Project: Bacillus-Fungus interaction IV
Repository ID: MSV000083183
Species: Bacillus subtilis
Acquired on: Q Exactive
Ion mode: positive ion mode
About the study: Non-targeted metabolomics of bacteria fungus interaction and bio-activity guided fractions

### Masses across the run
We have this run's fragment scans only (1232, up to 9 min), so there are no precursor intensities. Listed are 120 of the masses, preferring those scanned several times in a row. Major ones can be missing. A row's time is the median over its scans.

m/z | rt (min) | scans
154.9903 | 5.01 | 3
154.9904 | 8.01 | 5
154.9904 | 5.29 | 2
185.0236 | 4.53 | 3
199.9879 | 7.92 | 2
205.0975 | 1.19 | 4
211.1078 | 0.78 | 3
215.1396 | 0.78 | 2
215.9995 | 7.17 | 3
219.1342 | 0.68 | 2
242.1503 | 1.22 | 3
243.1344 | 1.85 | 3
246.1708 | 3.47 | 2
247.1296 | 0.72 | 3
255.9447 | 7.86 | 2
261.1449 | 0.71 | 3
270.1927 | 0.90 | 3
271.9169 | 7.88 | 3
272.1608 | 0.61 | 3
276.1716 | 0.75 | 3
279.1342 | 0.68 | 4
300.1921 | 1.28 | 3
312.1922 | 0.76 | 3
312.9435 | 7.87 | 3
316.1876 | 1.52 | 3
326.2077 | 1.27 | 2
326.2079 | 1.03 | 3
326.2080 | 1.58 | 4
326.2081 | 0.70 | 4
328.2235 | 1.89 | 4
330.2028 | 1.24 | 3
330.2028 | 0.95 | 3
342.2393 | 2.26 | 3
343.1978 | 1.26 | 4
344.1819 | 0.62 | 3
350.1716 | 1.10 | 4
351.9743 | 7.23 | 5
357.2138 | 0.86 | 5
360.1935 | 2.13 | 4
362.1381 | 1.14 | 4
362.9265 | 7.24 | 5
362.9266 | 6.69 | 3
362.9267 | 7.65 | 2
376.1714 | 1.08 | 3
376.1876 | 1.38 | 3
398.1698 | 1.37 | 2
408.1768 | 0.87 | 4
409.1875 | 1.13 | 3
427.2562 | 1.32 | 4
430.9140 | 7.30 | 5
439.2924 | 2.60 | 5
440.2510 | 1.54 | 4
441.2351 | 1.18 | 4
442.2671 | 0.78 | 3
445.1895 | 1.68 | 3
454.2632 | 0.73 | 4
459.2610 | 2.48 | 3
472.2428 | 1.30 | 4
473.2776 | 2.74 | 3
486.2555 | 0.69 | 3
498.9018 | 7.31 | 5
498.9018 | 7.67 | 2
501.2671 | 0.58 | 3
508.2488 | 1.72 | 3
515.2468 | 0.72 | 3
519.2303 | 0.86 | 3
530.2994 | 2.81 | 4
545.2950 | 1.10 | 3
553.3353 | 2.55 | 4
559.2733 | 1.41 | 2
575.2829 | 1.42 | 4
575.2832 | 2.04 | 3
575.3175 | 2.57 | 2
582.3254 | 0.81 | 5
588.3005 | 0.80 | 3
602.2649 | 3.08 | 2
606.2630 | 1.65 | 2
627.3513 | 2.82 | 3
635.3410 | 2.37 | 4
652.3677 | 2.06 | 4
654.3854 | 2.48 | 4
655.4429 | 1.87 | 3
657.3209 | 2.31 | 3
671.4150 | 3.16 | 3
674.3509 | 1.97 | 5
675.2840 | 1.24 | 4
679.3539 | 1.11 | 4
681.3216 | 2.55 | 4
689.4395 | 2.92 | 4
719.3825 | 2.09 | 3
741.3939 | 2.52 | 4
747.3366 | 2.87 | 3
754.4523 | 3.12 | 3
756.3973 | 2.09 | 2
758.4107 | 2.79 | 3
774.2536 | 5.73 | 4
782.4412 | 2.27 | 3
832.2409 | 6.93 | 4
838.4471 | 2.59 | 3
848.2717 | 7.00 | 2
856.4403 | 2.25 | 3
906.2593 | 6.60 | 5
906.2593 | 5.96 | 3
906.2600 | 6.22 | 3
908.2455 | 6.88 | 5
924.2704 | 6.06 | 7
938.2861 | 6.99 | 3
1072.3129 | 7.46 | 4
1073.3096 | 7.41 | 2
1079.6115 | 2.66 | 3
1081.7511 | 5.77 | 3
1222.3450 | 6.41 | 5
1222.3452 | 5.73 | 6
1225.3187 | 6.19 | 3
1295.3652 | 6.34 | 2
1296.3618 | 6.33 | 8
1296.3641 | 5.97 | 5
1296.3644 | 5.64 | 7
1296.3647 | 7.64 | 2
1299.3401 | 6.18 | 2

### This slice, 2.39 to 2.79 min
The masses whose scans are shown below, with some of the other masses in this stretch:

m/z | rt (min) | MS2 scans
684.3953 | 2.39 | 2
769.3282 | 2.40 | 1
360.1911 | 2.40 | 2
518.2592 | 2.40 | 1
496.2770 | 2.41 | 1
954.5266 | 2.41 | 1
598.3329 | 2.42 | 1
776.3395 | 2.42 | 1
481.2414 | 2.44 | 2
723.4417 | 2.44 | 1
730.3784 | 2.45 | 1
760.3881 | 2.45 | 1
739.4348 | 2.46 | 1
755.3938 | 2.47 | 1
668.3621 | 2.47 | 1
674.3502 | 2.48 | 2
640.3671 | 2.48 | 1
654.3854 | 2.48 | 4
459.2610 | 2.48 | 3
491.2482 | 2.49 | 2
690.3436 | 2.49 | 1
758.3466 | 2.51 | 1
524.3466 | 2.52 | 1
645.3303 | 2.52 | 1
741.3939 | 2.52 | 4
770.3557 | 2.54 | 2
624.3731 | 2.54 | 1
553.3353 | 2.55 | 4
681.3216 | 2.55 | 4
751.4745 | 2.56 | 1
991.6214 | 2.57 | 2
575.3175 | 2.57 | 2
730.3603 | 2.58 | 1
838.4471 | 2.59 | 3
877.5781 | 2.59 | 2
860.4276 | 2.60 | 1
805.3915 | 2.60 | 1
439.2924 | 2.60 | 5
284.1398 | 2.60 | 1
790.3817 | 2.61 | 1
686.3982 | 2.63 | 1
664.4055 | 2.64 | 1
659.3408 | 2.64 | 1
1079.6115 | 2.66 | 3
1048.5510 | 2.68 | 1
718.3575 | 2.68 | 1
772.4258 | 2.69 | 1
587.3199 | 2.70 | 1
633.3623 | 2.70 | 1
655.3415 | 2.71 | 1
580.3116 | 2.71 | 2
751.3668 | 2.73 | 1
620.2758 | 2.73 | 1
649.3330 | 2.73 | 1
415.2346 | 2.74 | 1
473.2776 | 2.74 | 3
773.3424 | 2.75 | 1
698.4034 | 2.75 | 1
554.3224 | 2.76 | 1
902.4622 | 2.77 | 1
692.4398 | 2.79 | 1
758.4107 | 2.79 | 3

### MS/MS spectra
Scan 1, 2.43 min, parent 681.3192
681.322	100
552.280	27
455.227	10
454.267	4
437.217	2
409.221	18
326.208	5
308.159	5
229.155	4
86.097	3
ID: Tentatively CC(NC(=O)C(N)C(C)C)C(=O)N1CCCC1C(=O)NC(Cc1ccccc1)C(=O)N1CCCC1C(=O)NC(CCC(=O)O)C(=O)O or a related isomer (C32H46N6O9, [M+Na]+).
Peaks: 86.097 = C5H12N+ | 229.155 = C11H21N2O3+ | 308.159 = C13H23N3NaO4+ | 552.280 = C27H39N5NaO6+ | 681.322 = C32H46N6NaO9+ precursor
Ranked candidates for C32H46N6O9 [M+Na]+: CC(NC(=O)C(N)C(C)C)C(=O)N1CCCC1C(=O)NC(Cc1ccccc1)C(=O)N1CCCC1C(=O)NC(CCC(=O)O)C(=O)O, p=35% | something else, p=65%

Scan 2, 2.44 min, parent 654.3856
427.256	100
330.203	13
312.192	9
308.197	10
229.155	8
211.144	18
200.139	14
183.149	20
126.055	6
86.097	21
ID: Tentatively CCC(C)C(NC(=O)C(N)CC(N)=O)C(=O)N1CCCC1C(=O)N1CCCC1C(=O)NC(CC(C)C)C(=O)NC(C(=O)O)C(C)O or a related isomer (C30H51N7O9, [M+H]+). Likely class: Polypeptides.
Peaks: 86.097 = C5H12N+ | 126.055 = C6H8NO2+ | 183.149 = C10H19N2O+ | 200.139 = C9H18N3O2+ | 211.144 = C11H19N2O2+ | 229.155 = C11H21N2O3+ | 308.197 = C16H26N3O3+ | 312.192 = C15H26N3O4+ | 427.256 = C20H35N4O6+

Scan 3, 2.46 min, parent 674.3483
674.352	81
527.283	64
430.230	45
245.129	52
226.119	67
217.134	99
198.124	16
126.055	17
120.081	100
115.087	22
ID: [M+H]+ of C32H47N7O9; probably CC(C)C(NC(=O)C(CO)NC(=O)C(CCC(N)=O)NC(=O)C1CCCN1C(=O)C1CCCN1C(=O)C(N)Cc1ccccc1)C(=O)O or a near isomer.
Peaks: 115.087 = C5H11N2O+ | 120.081 = C8H10N+ | 126.055 = C6H8NO2+ | 198.124 = C9H16N3O2+ | 217.134 = C13H17N2O+ | 226.119 = C10H16N3O3+ | 245.129 = C14H17N2O2+ | 430.230 = C18H32N5O7+ | 527.283 = C23H39N6O8+ | 674.352 = C32H48N7O9+ precursor

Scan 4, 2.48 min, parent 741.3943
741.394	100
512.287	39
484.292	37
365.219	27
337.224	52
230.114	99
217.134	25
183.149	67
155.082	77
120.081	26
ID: Ion C36H53N8O9+, likely [M+H]+ of C36H52N8O9; structure open.
Peaks: 120.081 = C8H10N+ | 155.082 = C7H11N2O2+ | 183.149 = C10H19N2O+ | 217.134 = C13H17N2O+ | 230.114 = C9H16N3O4+ | 741.394 = C36H53N8O9+ precursor
Ranked candidates for C36H52N8O9 [M+H]+: CCC(C)C(NC(=O)C1CCCN1C(=O)CNC(=O)C1CCCN1C(=O)C(N)Cc1ccccc1)C(=O)N1CCCC1C(=O)NC(CC(N)=O)C(=O)O, p=47% | something else, p=53%

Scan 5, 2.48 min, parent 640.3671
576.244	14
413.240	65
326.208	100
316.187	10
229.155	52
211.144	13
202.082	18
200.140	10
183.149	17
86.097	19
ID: Ion C29H50N7O9+, likely [M+H]+ of C29H49N7O9; structure open. Likely class: Polypeptides.
Peaks: 86.097 = C5H12N+ | 183.149 = C10H19N2O+ | 200.140 = C9H18N3O2+ | 202.082 = C7H12N3O4+ | 211.144 = C11H19N2O2+ | 229.155 = C11H21N2O3+ | 413.240 = C19H33N4O6+

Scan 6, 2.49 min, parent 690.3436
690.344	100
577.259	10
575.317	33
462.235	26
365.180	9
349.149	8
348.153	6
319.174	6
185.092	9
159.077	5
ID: Ion C30H49N7NaO10+, likely [M+Na]+ of C30H49N7O10; structure open.
Peaks: 159.077 = C6H11N2O3+ | 185.092 = C8H13N2O3+ | 690.344 = C30H49N7NaO10+ precursor

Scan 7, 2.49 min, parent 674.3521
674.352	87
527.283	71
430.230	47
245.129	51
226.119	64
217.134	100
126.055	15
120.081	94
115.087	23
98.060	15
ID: [M+H]+ of C32H47N7O9; probably CC(C)C(NC(=O)C(CO)NC(=O)C(CCC(N)=O)NC(=O)C1CCCN1C(=O)C1CCCN1C(=O)C(N)Cc1ccccc1)C(=O)O or a near isomer.
Peaks: 98.060 = C5H8NO+ | 115.087 = C5H11N2O+ | 120.081 = C8H10N+ | 126.055 = C6H8NO2+ | 217.134 = C13H17N2O+ | 226.119 = C10H16N3O3+ | 245.129 = C14H17N2O2+ | 430.230 = C18H32N5O7+ | 527.283 = C23H39N6O8+ | 674.352 = C32H48N7O9+ precursor

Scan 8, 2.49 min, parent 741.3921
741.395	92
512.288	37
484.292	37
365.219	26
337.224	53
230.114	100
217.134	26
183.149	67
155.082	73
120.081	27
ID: Tentative composition C36H53N8O9+.
Peaks: 120.081 = C8H10N+ | 155.082 = C7H11N2O2+ | 183.149 = C10H19N2O+ | 217.134 = C13H17N2O+ | 741.395 = C36H53N8O9+ precursor
Ranked candidates for C36H52N8O9 [M+H]+: CCC(C)C(NC(=O)C1CCCN1C(=O)CNC(=O)C1CCCN1C(=O)C(N)Cc1ccccc1)C(=O)N1CCCC1C(=O)NC(CC(N)=O)C(=O)O, p=30% | something else, p=70%

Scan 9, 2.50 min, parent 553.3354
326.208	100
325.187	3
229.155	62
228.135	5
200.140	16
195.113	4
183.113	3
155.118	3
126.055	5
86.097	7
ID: Tentatively CCC(C)C(NC(=O)C(N)CC(N)=O)C(=O)N1CCCC1C(=O)N1CCCC1C(=O)NC(CC(C)C)C(=O)O or a related isomer (C26H44N6O7, [M+H]+). Likely class: Polypeptides.
Peaks: 86.097 = C5H12N+ | 126.055 = C6H8NO2+ | 200.140 = C9H18N3O2+ | 228.135 = C10H18N3O3+ | 229.155 = C11H21N2O3+ | 326.208 = C16H28N3O4+

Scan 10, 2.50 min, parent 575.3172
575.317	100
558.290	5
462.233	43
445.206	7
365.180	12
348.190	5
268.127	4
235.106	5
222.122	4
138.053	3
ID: Elutes with scan 9, and together they fit one molecule, C26H44N6O7, as [M+H]+ there and [M+Na]+ here. The ion is then C26H44N6NaO7+.
Peaks: 138.053 = C5H9NNaO2+ | 222.122 = C9H17N3NaO2+ | 235.106 = C10H16N2NaO3+ | 268.127 = C10H19N3NaO4+ | 445.206 = C20H30N4NaO6+ | 558.290 = C26H41N5NaO7+ | 575.317 = C26H44N6NaO7+ precursor
Ranked candidates for C26H44N6O7 [M+Na]+: CCC(C)C(NC(=O)C(N)CC(N)=O)C(=O)N1CCCC1C(=O)N1CCCC1C(=O)NC(CC(C)C)C(=O)O, p=43% | CCC(C)C(NC(=O)C1CCCN1C(=O)C1CCCN1C(=O)C(NC(=O)C(N)CC(N)=O)C(C)CC)C(=O)O (in silico), p=3% | something else, p=54%

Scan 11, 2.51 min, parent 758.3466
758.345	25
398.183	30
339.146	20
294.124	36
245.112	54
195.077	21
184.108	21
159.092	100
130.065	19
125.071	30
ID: Ion C34H48N9O11+, likely [M+H]+ of C34H47N9O11; structure open. Likely class: Polypeptides.
Peaks: 125.071 = C6H9N2O+ | 130.065 = C9H8N+ | 159.092 = C10H11N2+ | 184.108 = C8H14N3O2+ | 195.077 = C9H11N2O3+ | 294.124 = C17H16N3O2+ | 758.345 = C34H48N9O11+ precursor
Ranked candidates for C34H47N9O11 [M+H]+: CC(C)C(NC(=O)C(CCC(N)=O)NC(=O)C(CC(=O)O)NC(=O)C(Cc1c[nH]c2ccccc12)NC(=O)C1CCCN1C(=O)C(N)CC(N)=O)C(=O)O (in silico), p=22% | something else, p=78%

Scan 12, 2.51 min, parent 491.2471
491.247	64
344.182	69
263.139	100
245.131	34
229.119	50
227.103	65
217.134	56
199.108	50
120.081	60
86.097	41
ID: By mass alone: 120.081 C8H10N+, 86.097 C5H12N+. Commonly read as 120.081 (phenylalanine immonium), 86.097 (leucine or isoleucine immonium), though other structures fit. No formula scored well. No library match.

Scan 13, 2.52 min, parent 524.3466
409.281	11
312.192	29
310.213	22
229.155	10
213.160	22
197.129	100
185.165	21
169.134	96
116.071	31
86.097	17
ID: Tentatively CC(C)CC(NC(=O)C(N)C(C)C)C(=O)N1CCCC1C(=O)NC(C(=O)N1CCCC1C(=O)O)C(C)C or a related isomer (C26H45N5O6, [M+H]+). Likely class: Polypeptides.
Peaks: 86.097 = C5H12N+ | 116.071 = C5H10NO2+ | 169.134 = C9H17N2O+ | 185.165 = C10H21N2O+ | 197.129 = C10H17N2O2+ | 213.160 = C11H21N2O2+ | 229.155 = C11H21N2O3+ | 310.213 = C16H28N3O3+ | 312.192 = C15H26N3O4+ | 409.281 = C21H37N4O4+

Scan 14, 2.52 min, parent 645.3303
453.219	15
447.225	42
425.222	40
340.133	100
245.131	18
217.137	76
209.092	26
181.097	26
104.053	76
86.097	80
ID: Ion C28H49N6O9S+, likely [M+H]+ of C28H48N6O9S; structure open. Likely class: Polypeptides.
Peaks: 86.097 = C5H12N+ | 104.053 = C4H10NS+ | 181.097 = C9H13N2O2+ | 209.092 = C10H13N2O3+ | 217.137 = C10H21N2OS+

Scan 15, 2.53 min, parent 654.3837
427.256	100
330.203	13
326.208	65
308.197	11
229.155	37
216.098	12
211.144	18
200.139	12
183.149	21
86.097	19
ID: Tentatively CCC(C)C(NC(=O)C(N)CC(N)=O)C(=O)N1CCCC1C(=O)N1CCCC1C(=O)NC(CC(C)C)C(=O)NC(C(=O)O)C(C)O or a related isomer (C30H51N7O9, [M+H]+). Likely class: Polypeptides.
Peaks: 86.097 = C5H12N+ | 183.149 = C10H19N2O+ | 200.139 = C9H18N3O2+ | 211.144 = C11H19N2O2+ | 216.098 = C8H14N3O4+ | 229.155 = C11H21N2O3+ | 308.197 = C16H26N3O3+ | 427.256 = C20H35N4O6+
Ranked candidates for C30H51N7O9 [M+H]+: CCC(C)C(NC(=O)C(N)CC(N)=O)C(=O)N1CCCC1C(=O)N1CCCC1C(=O)NC(CC(C)C)C(=O)NC(C(=O)O)C(C)O, p=17% | CC(C)CC(NC(=O)C1CCCN1C(=O)C1CCCN1C(=O)C(CC(C)C)NC(=O)C(N)CC(N)=O)C(=O)NC(C(=O)O)C(C)O, p=6% | something else, p=77%

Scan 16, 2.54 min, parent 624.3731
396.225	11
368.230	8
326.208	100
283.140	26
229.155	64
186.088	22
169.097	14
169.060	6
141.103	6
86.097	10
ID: By mass alone: 169.060 C7H9N2O3+, 141.103 C7H13N2O+, 86.097 C5H12N+. No formula scored well. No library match.

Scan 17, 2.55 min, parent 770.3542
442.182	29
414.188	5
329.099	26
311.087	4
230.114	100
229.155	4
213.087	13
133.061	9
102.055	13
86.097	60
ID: Ion C33H52N7O14+, likely [M+H]+ of C33H51N7O14; structure open. A better scan would help confirm this.
Peaks: 86.097 = C5H12N+ | 102.055 = C4H8NO2+ | 133.061 = C4H9N2O3+ | 213.087 = C9H13N2O4+ | 229.155 = C11H21N2O3+

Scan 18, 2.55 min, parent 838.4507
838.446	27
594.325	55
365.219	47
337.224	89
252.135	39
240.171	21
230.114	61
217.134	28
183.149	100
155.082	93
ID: Ion C41H60N9O10+, likely [M+H]+ of C41H59N9O10; structure open. Likely class: Peptidomimetics. A better scan would help confirm this.
Peaks: 155.082 = C7H11N2O2+ | 183.149 = C10H19N2O+ | 217.134 = C13H17N2O+ | 230.114 = C9H16N3O4+ | 240.171 = C12H22N3O2+ | 252.135 = C12H18N3O3+ | 838.446 = C41H60N9O10+ precursor
Ranked candidates for C41H59N9O10 [M+H]+: CCC(C)C(NC(=O)C1CCCN1C(=O)CNC(=O)C1CCCN1C(=O)C(Cc1ccccc1)NC(=O)C1CCCN1)C(=O)N1CCCC1C(=O)NC(CC(N)=O)C(=O)O, p=36% | CC(C)CC(NC(=O)C1CCCN1C(=O)CNC(=O)C1CCCN1C(=O)C(Cc1ccccc1)NC(=O)C1CCCN1)C(=O)N1CCCC1C(=O)NC(CC(N)=O)C(=O)O (in silico), p=3% | something else, p=61%

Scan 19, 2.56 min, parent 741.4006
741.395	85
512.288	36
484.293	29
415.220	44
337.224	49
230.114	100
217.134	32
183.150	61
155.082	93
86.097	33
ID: By mass alone: 86.097 C5H12N+. Commonly read as 86.097 (leucine or isoleucine immonium), though other structures fit. No formula scored well. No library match.

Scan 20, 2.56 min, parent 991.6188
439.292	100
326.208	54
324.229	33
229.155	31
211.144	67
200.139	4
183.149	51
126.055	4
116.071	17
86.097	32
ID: Tentative composition C48H83N10O12+. Another ion of the same compound would help confirm this.
Peaks: 86.097 = C5H12N+ | 116.071 = C5H10NO2+ | 183.149 = C10H19N2O+ | 200.139 = C9H18N3O2+ | 211.144 = C11H19N2O2+ | 229.155 = C11H21N2O3+ | 324.229 = C17H30N3O3+

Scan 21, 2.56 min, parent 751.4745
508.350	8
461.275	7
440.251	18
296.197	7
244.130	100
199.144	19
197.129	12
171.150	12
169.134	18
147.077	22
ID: Ion C36H63N8O9+, likely [M+H]+ of C36H62N8O9; structure open. Likely class: Carboxylic acids and derivatives.
Peaks: 147.077 = C5H11N2O3+ | 169.134 = C9H17N2O+ | 171.150 = C9H19N2O+ | 197.129 = C10H17N2O2+ | 199.144 = C10H19N2O2+ | 296.197 = C15H26N3O3+ | 440.251 = C20H34N5O6+

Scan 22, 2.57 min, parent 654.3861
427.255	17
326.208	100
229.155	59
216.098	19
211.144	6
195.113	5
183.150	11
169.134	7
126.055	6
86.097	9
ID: Tentatively CCC(C)C(NC(=O)C(N)CC(N)=O)C(=O)N1CCCC1C(=O)N1CCCC1C(=O)NC(CC(C)C)C(=O)NC(C(=O)O)C(C)O or a related isomer (C30H51N7O9, [M+H]+). A better scan would help confirm this.
Peaks: 86.097 = C5H12N+ | 126.055 = C6H8NO2+ | 169.134 = C9H17N2O+ | 183.150 = C10H19N2O+ | 195.113 = C10H15N2O2+ | 211.144 = C11H19N2O2+ | 216.098 = C8H14N3O4+ | 229.155 = C11H21N2O3+ | 427.255 = C20H35N4O6+
Ranked candidates for C30H51N7O9 [M+H]+: CCC(C)C(NC(=O)C(N)CC(N)=O)C(=O)N1CCCC1C(=O)N1CCCC1C(=O)NC(CC(C)C)C(=O)NC(C(=O)O)C(C)O, p=12% | CC(C)CC(NC(=O)C1CCCN1C(=O)C1CCCN1C(=O)C(CC(C)C)NC(=O)C(N)CC(N)=O)C(=O)NC(C(=O)O)C(C)O, p=5% | something else, p=83%

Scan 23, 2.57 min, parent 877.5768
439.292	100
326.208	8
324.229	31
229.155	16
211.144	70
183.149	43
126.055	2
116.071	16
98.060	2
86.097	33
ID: Composition C44H77N8O10+; not identified further. Likely class: Polypeptides.
Peaks: 86.097 = C5H12N+ | 116.071 = C5H10NO2+ | 183.149 = C10H19N2O+ | 211.144 = C11H19N2O2+ | 229.155 = C11H21N2O3+ | 324.229 = C17H30N3O3+

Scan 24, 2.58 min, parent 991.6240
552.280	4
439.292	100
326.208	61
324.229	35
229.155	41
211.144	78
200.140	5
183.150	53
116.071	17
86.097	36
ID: Tentative composition C48H83N10O12+. Another ion of the same compound would help confirm this.
Peaks: 86.097 = C5H12N+ | 116.071 = C5H10NO2+ | 183.150 = C10H19N2O+ | 200.140 = C9H18N3O2+ | 211.144 = C11H19N2O2+ | 229.155 = C11H21N2O3+ | 324.229 = C17H30N3O3+

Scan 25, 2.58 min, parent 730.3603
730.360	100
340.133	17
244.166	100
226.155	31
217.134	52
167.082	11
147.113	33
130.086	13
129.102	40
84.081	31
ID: Ion C35H52N7O8S+, likely [M+H]+ of C35H51N7O8S; structure open. Likely class: Carboxylic acids and derivatives.
Peaks: 84.081 = C5H10N+ | 129.102 = C6H13N2O+ | 130.086 = C6H12NO2+ | 147.113 = C6H15N2O2+ | 167.082 = C8H11N2O2+ | 217.134 = C13H17N2O+ | 226.155 = C11H20N3O2+ | 244.166 = C11H22N3O3+ | 730.360 = C35H52N7O8S+ precursor

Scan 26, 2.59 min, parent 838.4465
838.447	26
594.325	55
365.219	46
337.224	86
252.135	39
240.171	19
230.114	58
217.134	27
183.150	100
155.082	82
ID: Ion C41H60N9O10+, likely [M+H]+ of C41H59N9O10; structure open.
Peaks: 155.082 = C7H11N2O2+ | 183.150 = C10H19N2O+ | 217.134 = C13H17N2O+ | 240.171 = C12H22N3O2+ | 252.135 = C12H18N3O3+ | 838.447 = C41H60N9O10+ precursor
Ranked candidates for C41H59N9O10 [M+H]+: CCC(C)C(NC(=O)C1CCCN1C(=O)CNC(=O)C1CCCN1C(=O)C(Cc1ccccc1)NC(=O)C1CCCN1)C(=O)N1CCCC1C(=O)NC(CC(N)=O)C(=O)O, p=45% | CC(C)CC(NC(=O)C1CCCN1C(=O)CNC(=O)C1CCCN1C(=O)C(Cc1ccccc1)NC(=O)C1CCCN1)C(=O)N1CCCC1C(=O)NC(CC(N)=O)C(=O)O (in silico), p=4% | something else, p=51%

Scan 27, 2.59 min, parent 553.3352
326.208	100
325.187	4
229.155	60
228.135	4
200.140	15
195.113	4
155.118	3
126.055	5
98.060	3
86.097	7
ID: Tentatively CCC(C)C(NC(=O)C(N)CC(N)=O)C(=O)N1CCCC1C(=O)N1CCCC1C(=O)NC(CC(C)C)C(=O)O or a related isomer (C26H44N6O7, [M+H]+). Likely class: Polypeptides.
Peaks: 86.097 = C5H12N+ | 126.055 = C6H8NO2+ | 195.113 = C10H15N2O2+ | 200.140 = C9H18N3O2+ | 228.135 = C10H18N3O3+ | 229.155 = C11H21N2O3+ | 326.208 = C16H28N3O4+

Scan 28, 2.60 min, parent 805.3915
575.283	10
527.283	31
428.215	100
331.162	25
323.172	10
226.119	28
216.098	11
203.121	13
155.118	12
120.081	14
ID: Ion C37H57N8O10S+, likely [M+H]+ of C37H56N8O10S; structure open.
Peaks: 120.081 = C8H10N+ | 155.118 = C8H15N2O+ | 203.121 = C9H19N2OS+ | 216.098 = C8H14N3O4+ | 226.119 = C10H16N3O3+

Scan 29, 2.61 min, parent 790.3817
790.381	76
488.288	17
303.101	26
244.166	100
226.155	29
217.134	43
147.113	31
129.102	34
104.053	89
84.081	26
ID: By mass alone: 147.113 C6H15N2O2+, 84.081 C5H10N+. Commonly read as 84.081 (lysine or pipecolate immonium), though other structures fit. No formula scored well. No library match.

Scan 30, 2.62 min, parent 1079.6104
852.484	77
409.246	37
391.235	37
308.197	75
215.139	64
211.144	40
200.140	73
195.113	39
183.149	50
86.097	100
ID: Tentatively CCC(C)C(NC(=O)C(N)CC(N)=O)C(=O)N1CCCC1C(=O)N1CCCC1C(=O)NC(CC(C)C)C(=O)NC(C(=O)NC(CCC(N)=O)C(=O)NC(C(=O)N1CCCC1C(=O)NC(C(=O)O)C(C)C)C(C)O)C(C)O or a related isomer (C49H82N12O15, [M+H]+).
Peaks: 86.097 = C5H12N+ | 183.149 = C10H19N2O+ | 195.113 = C10H15N2O2+ | 200.140 = C9H18N3O2+ | 211.144 = C11H19N2O2+ | 215.139 = C10H19N2O3+ | 308.197 = C16H26N3O3+
Ranked candidates for C49H82N12O15 [M+H]+: CCC(C)C(NC(=O)C(N)CC(N)=O)C(=O)N1CCCC1C(=O)N1CCCC1C(=O)NC(CC(C)C)C(=O)NC(C(=O)NC(CCC(N)=O)C(=O)NC(C(=O)N1CCCC1C(=O)NC(C(=O)O)C(C)C)C(C)O)C(C)O, p=29% | something else, p=71%

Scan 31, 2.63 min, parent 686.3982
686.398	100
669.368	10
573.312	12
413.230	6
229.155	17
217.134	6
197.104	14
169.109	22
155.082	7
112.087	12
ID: Tentatively CCC(C)C(NC(=O)C1CCCN1C(=O)C(Cc1ccccc1)NC(=O)C1CCCN1C(=O)CNC(=O)C(N)CCCNC(=N)N)C(=O)O or a related isomer (C33H51N9O7, [M+H]+). Likely class: Polypeptides.
Peaks: 112.087 = C5H10N3+ | 155.082 = C7H11N2O2+ | 169.109 = C7H13N4O+ | 197.104 = C8H13N4O2+ | 217.134 = C13H17N2O+ | 229.155 = C11H21N2O3+ | 573.312 = C27H41N8O6+ | 686.398 = C33H52N9O7+ precursor
Ranked candidates for C33H51N9O7 [M+H]+: CCC(C)C(NC(=O)C1CCCN1C(=O)C(Cc1ccccc1)NC(=O)C1CCCN1C(=O)CNC(=O)C(N)CCCNC(=N)N)C(=O)O, p=39% | something else, p=61%

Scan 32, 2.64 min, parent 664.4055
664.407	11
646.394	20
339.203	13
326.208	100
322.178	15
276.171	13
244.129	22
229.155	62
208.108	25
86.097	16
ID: Ion C32H54N7O8+, likely [M+H]+ of C32H53N7O8; structure open.
Peaks: 86.097 = C5H12N+ | 208.108 = C10H14N3O2+ | 229.155 = C11H21N2O3+ | 244.129 = C10H18N3O4+ | 276.171 = C15H22N3O2+ | 646.394 = C32H52N7O7+ | 664.407 = C32H54N7O8+ precursor

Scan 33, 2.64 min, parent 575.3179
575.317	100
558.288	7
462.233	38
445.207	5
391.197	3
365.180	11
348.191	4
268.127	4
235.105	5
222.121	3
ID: Elutes with scan 9, and the two masses fit one molecule, C26H44N6O7, as [M+H]+ there and [M+Na]+ here. Tentatively CCC(C)C(NC(=O)C(N)CC(N)=O)C(=O)N1CCCC1C(=O)N1CCCC1C(=O)NC(CC(C)C)C(=O)O or a related isomer (C26H44N6O7, [M+Na]+).
Peaks: 222.121 = C9H17N3NaO2+ | 235.105 = C10H16N2NaO3+ | 268.127 = C10H19N3NaO4+ | 445.207 = C20H30N4NaO6+ | 558.288 = C26H41N5NaO7+ | 575.317 = C26H44N6NaO7+ precursor
Ranked candidates for C26H44N6O7 [M+Na]+: CCC(C)C(NC(=O)C(N)CC(N)=O)C(=O)N1CCCC1C(=O)N1CCCC1C(=O)NC(CC(C)C)C(=O)O, p=43% | CCC(C)C(NC(=O)C1CCCN1C(=O)C1CCCN1C(=O)C(NC(=O)C(N)CC(N)=O)C(C)CC)C(=O)O (in silico), p=3% | something else, p=54%

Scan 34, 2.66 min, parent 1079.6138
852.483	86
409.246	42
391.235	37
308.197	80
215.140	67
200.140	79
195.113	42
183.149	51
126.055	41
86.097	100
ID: Tentatively CCC(C)C(NC(=O)C(N)CC(N)=O)C(=O)N1CCCC1C(=O)N1CCCC1C(=O)NC(CC(C)C)C(=O)NC(C(=O)NC(CCC(N)=O)C(=O)NC(C(=O)N1CCCC1C(=O)NC(C(=O)O)C(C)C)C(C)O)C(C)O or a related isomer (C49H82N12O15, [M+H]+).
Peaks: 86.097 = C5H12N+ | 126.055 = C6H8NO2+ | 183.149 = C10H19N2O+ | 195.113 = C10H15N2O2+ | 200.140 = C9H18N3O2+ | 215.140 = C10H19N2O3+ | 308.197 = C16H26N3O3+
Ranked candidates for C49H82N12O15 [M+H]+: CCC(C)C(NC(=O)C(N)CC(N)=O)C(=O)N1CCCC1C(=O)N1CCCC1C(=O)NC(CC(C)C)C(=O)NC(C(=O)NC(CCC(N)=O)C(=O)NC(C(=O)N1CCCC1C(=O)NC(C(=O)O)C(C)C)C(C)O)C(C)O, p=29% | something else, p=71%

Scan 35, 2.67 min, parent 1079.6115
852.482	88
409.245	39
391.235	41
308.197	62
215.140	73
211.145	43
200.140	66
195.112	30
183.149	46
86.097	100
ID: Tentatively CCC(C)C(NC(=O)C(N)CC(N)=O)C(=O)N1CCCC1C(=O)N1CCCC1C(=O)NC(CC(C)C)C(=O)NC(C(=O)NC(CCC(N)=O)C(=O)NC(C(=O)N1CCCC1C(=O)NC(C(=O)O)C(C)C)C(C)O)C(C)O or a related isomer (C49H82N12O15, [M+H]+).
Peaks: 86.097 = C5H12N+ | 183.149 = C10H19N2O+ | 195.112 = C10H15N2O2+ | 200.140 = C9H18N3O2+ | 211.145 = C11H19N2O2+ | 215.140 = C10H19N2O3+ | 308.197 = C16H26N3O3+
Ranked candidates for C49H82N12O15 [M+H]+: CCC(C)C(NC(=O)C(N)CC(N)=O)C(=O)N1CCCC1C(=O)N1CCCC1C(=O)NC(CC(C)C)C(=O)NC(C(=O)NC(CCC(N)=O)C(=O)NC(C(=O)N1CCCC1C(=O)NC(C(=O)O)C(C)C)C(C)O)C(C)O, p=29% | something else, p=71%

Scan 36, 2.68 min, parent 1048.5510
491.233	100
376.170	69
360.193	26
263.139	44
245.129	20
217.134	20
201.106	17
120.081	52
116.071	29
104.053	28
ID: By mass alone: 120.081 C8H10N+, 116.071 C5H10NO2+. Commonly read as 120.081 (phenylalanine immonium), though other structures fit. No formula scored well. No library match.

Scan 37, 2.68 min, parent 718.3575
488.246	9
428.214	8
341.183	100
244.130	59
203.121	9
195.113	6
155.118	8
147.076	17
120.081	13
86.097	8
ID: Ion C34H52N7O8S+, likely [M+H]+ of C34H51N7O8S; structure open. Likely class: Polypeptides.
Peaks: 86.097 = C5H12N+ | 120.081 = C8H10N+ | 147.076 = C5H11N2O3+ | 155.118 = C8H15N2O+ | 195.113 = C10H15N2O2+ | 203.121 = C9H19N2OS+ | 341.183 = C15H25N4O5+
Ranked candidates for C34H51N7O8S [M+H]+: CCC(C)C(NC(=O)C(N)CSC)C(=O)NC(Cc1ccccc1)C(=O)N1CCCC1C(=O)N1CCCC1C(=O)NC(CCC(N)=O)C(=O)O (in silico), p=6% | CSCCC(NC(=O)C(N)C(C)C)C(=O)NC(Cc1ccccc1)C(=O)N1CCCC1C(=O)N1CCCC1C(=O)NC(CCC(N)=O)C(=O)O, p=5% | something else, p=89%

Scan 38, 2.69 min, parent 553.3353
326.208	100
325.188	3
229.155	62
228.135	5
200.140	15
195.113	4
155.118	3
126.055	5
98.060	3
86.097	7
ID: Tentatively CCC(C)C(NC(=O)C(N)CC(N)=O)C(=O)N1CCCC1C(=O)N1CCCC1C(=O)NC(CC(C)C)C(=O)O or a related isomer (C26H44N6O7, [M+H]+). Likely class: Polypeptides.
Peaks: 86.097 = C5H12N+ | 126.055 = C6H8NO2+ | 200.140 = C9H18N3O2+ | 228.135 = C10H18N3O3+ | 229.155 = C11H21N2O3+ | 326.208 = C16H28N3O4+

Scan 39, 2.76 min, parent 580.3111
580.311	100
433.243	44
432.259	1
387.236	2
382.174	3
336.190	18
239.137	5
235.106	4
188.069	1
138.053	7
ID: [M+Na]+ of C29H43N5O6; probably CC(C)C(N)C(=O)NC(C(=O)N1CCCC1C(=O)N1CCCC1C(=O)NC(Cc1ccccc1)C(=O)O)C(C)C or a near isomer. Likely class: Polypeptides.
Peaks: 138.053 = C5H9NNaO2+ | 235.106 = C10H16N2NaO3+ | 239.137 = C10H20N2NaO3+ | 433.243 = C20H34N4NaO5+ | 580.311 = C29H43N5NaO6+ precursor

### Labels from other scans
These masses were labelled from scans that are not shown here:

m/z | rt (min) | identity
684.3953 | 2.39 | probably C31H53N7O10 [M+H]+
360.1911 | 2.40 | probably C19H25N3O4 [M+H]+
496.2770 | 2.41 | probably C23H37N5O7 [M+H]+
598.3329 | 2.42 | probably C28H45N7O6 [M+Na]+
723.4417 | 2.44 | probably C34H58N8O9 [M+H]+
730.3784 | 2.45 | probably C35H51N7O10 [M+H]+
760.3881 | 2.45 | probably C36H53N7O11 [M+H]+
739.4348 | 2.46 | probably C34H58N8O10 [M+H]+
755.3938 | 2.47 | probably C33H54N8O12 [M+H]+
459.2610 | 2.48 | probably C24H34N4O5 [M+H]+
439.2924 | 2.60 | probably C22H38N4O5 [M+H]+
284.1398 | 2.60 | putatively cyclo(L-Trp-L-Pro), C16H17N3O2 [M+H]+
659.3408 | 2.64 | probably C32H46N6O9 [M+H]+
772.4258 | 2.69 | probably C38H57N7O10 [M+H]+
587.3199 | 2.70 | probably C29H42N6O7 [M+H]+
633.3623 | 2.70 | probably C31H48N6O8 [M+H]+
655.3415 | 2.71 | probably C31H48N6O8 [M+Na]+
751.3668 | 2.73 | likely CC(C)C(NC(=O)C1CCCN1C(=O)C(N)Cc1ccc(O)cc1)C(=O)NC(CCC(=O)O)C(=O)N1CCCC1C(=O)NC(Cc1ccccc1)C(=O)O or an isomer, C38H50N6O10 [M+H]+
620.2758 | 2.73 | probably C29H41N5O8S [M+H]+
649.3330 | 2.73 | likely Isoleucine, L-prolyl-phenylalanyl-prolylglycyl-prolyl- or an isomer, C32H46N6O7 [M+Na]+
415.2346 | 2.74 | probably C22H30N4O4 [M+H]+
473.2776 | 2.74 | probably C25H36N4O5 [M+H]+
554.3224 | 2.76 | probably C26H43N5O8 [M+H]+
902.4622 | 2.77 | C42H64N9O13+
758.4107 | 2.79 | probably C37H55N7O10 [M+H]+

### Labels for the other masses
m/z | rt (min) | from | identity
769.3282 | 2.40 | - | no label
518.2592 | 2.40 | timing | probably [M+Na]+ of the molecule that gives 496.2770 (C23H37N5O7)
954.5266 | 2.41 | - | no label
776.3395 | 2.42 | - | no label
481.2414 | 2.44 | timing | probably [M+Na]+ of the molecule that gives 459.2610 (C24H34N4O5)
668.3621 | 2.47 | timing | probably [M+H]+ of the molecule that gives 690.3436 (C30H49N7O10)
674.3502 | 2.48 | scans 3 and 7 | likely CC(C)C(NC(=O)C(CO)NC(=O)C(CCC(N)=O)NC(=O)C1CCCN1C(=O)C1CCCN1C(=O)C(N)Cc1ccccc1)C(=O)O or an isomer, C32H47N7O9 [M+H]+
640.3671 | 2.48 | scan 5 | probably C29H49N7O9 [M+H]+
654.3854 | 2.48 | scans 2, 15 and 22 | tentatively CCC(C)C(NC(=O)C(N)CC(N)=O)C(=O)N1CCCC1C(=O)N1CCCC1C(=O)NC(CC(C)C)C(=O)NC(C(=O)O)C(C)O or an isomer, C30H51N7O9 [M+H]+
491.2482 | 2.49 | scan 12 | no label
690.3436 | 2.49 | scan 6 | probably C30H49N7O10 [M+Na]+
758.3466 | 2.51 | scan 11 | probably C34H47N9O11 [M+H]+
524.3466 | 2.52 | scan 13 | tentatively CC(C)CC(NC(=O)C(N)C(C)C)C(=O)N1CCCC1C(=O)NC(C(=O)N1CCCC1C(=O)O)C(C)C or an isomer, C26H45N5O6 [M+H]+
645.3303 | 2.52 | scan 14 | probably C28H48N6O9S [M+H]+
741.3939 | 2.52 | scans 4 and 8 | probably C36H52N8O9 [M+H]+
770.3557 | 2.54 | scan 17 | probably C33H51N7O14 [M+H]+
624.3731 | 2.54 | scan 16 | no label
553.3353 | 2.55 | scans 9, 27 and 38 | tentatively CCC(C)C(NC(=O)C(N)CC(N)=O)C(=O)N1CCCC1C(=O)N1CCCC1C(=O)NC(CC(C)C)C(=O)O or an isomer, C26H44N6O7 [M+H]+
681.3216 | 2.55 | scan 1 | tentatively CC(NC(=O)C(N)C(C)C)C(=O)N1CCCC1C(=O)NC(Cc1ccccc1)C(=O)N1CCCC1C(=O)NC(CCC(=O)O)C(=O)O or an isomer, C32H46N6O9 [M+Na]+
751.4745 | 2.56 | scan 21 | probably C36H62N8O9 [M+H]+
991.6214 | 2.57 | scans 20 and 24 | tentatively C48H83N10O12+
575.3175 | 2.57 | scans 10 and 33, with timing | probably [M+Na]+ of the molecule that gives 553.3353 (C26H44N6O7)
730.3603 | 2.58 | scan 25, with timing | probably C35H51N7O8S [M+H]+, though it may just be [M+2Na-H]+ of the molecule that gives 686.3982 (C33H51N9O7)
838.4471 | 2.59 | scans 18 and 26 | probably C41H59N9O10 [M+H]+
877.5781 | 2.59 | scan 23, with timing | probably [2M+H]+ of the molecule that gives 439.2924 (C22H38N4O5)
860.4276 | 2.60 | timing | probably [M+Na]+ of the molecule that gives 838.4471 (C41H59N9O10)
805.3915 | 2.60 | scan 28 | probably C37H56N8O10S [M+H]+
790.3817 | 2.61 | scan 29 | no label
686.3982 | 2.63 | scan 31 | tentatively CCC(C)C(NC(=O)C1CCCN1C(=O)C(Cc1ccccc1)NC(=O)C1CCCN1C(=O)CNC(=O)C(N)CCCNC(=N)N)C(=O)O or an isomer, C33H51N9O7 [M+H]+
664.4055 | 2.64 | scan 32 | probably C32H53N7O8 [M+H]+
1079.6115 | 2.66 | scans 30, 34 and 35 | tentatively CCC(C)C(NC(=O)C(N)CC(N)=O)C(=O)N1CCCC1C(=O)N1CCCC1C(=O)NC(CC(C)C)C(=O)NC(C(=O)NC(CCC(N)=O)C(=O)NC(C(=O)N1CCCC1C(=O)NC(C(=O)O)C(C)C)C(C)O)C(C)O or an isomer, C49H82N12O15 [M+H]+
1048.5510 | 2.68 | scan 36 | no label
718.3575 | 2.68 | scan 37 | probably C34H51N7O8S [M+H]+
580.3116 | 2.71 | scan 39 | likely CC(C)C(N)C(=O)NC(C(=O)N1CCCC1C(=O)N1CCCC1C(=O)NC(Cc1ccccc1)C(=O)O)C(C)C or an isomer, C29H43N5O6 [M+Na]+
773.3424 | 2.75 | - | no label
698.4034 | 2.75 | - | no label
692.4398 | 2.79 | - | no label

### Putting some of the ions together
- At 2.41 min, 2 masses probably come from one molecule, C23H37N5O7: 496.2770 [M+H]+ and 518.2592 [M+Na]+.
- At 2.48 min, 2 masses probably come from one molecule, C24H34N4O5: 459.2610 [M+H]+ and 481.2414 [M+Na]+.
- At 2.49 min, 2 masses probably come from one molecule, C30H49N7O10: 690.3436 [M+Na]+ and 668.3621 [M+H]+.
- At 2.55 min, 2 masses probably come from one molecule, tentatively CCC(C)C(NC(=O)C(N)CC(N)=O)C(=O)N1CCCC1C(=O)N1CCCC1C(=O)NC(CC(C)C)C(=O)O or an isomer (C26H44N6O7): 553.3353 [M+H]+ and 575.3175 [M+Na]+.
- At 2.59 min, 2 masses probably come from one molecule, C41H59N9O10: 838.4471 [M+H]+ and 860.4276 [M+Na]+.
- At 2.60 min, 2 masses probably come from one molecule, C22H38N4O5: 439.2924 [M+H]+ and 877.5781 [2M+H]+.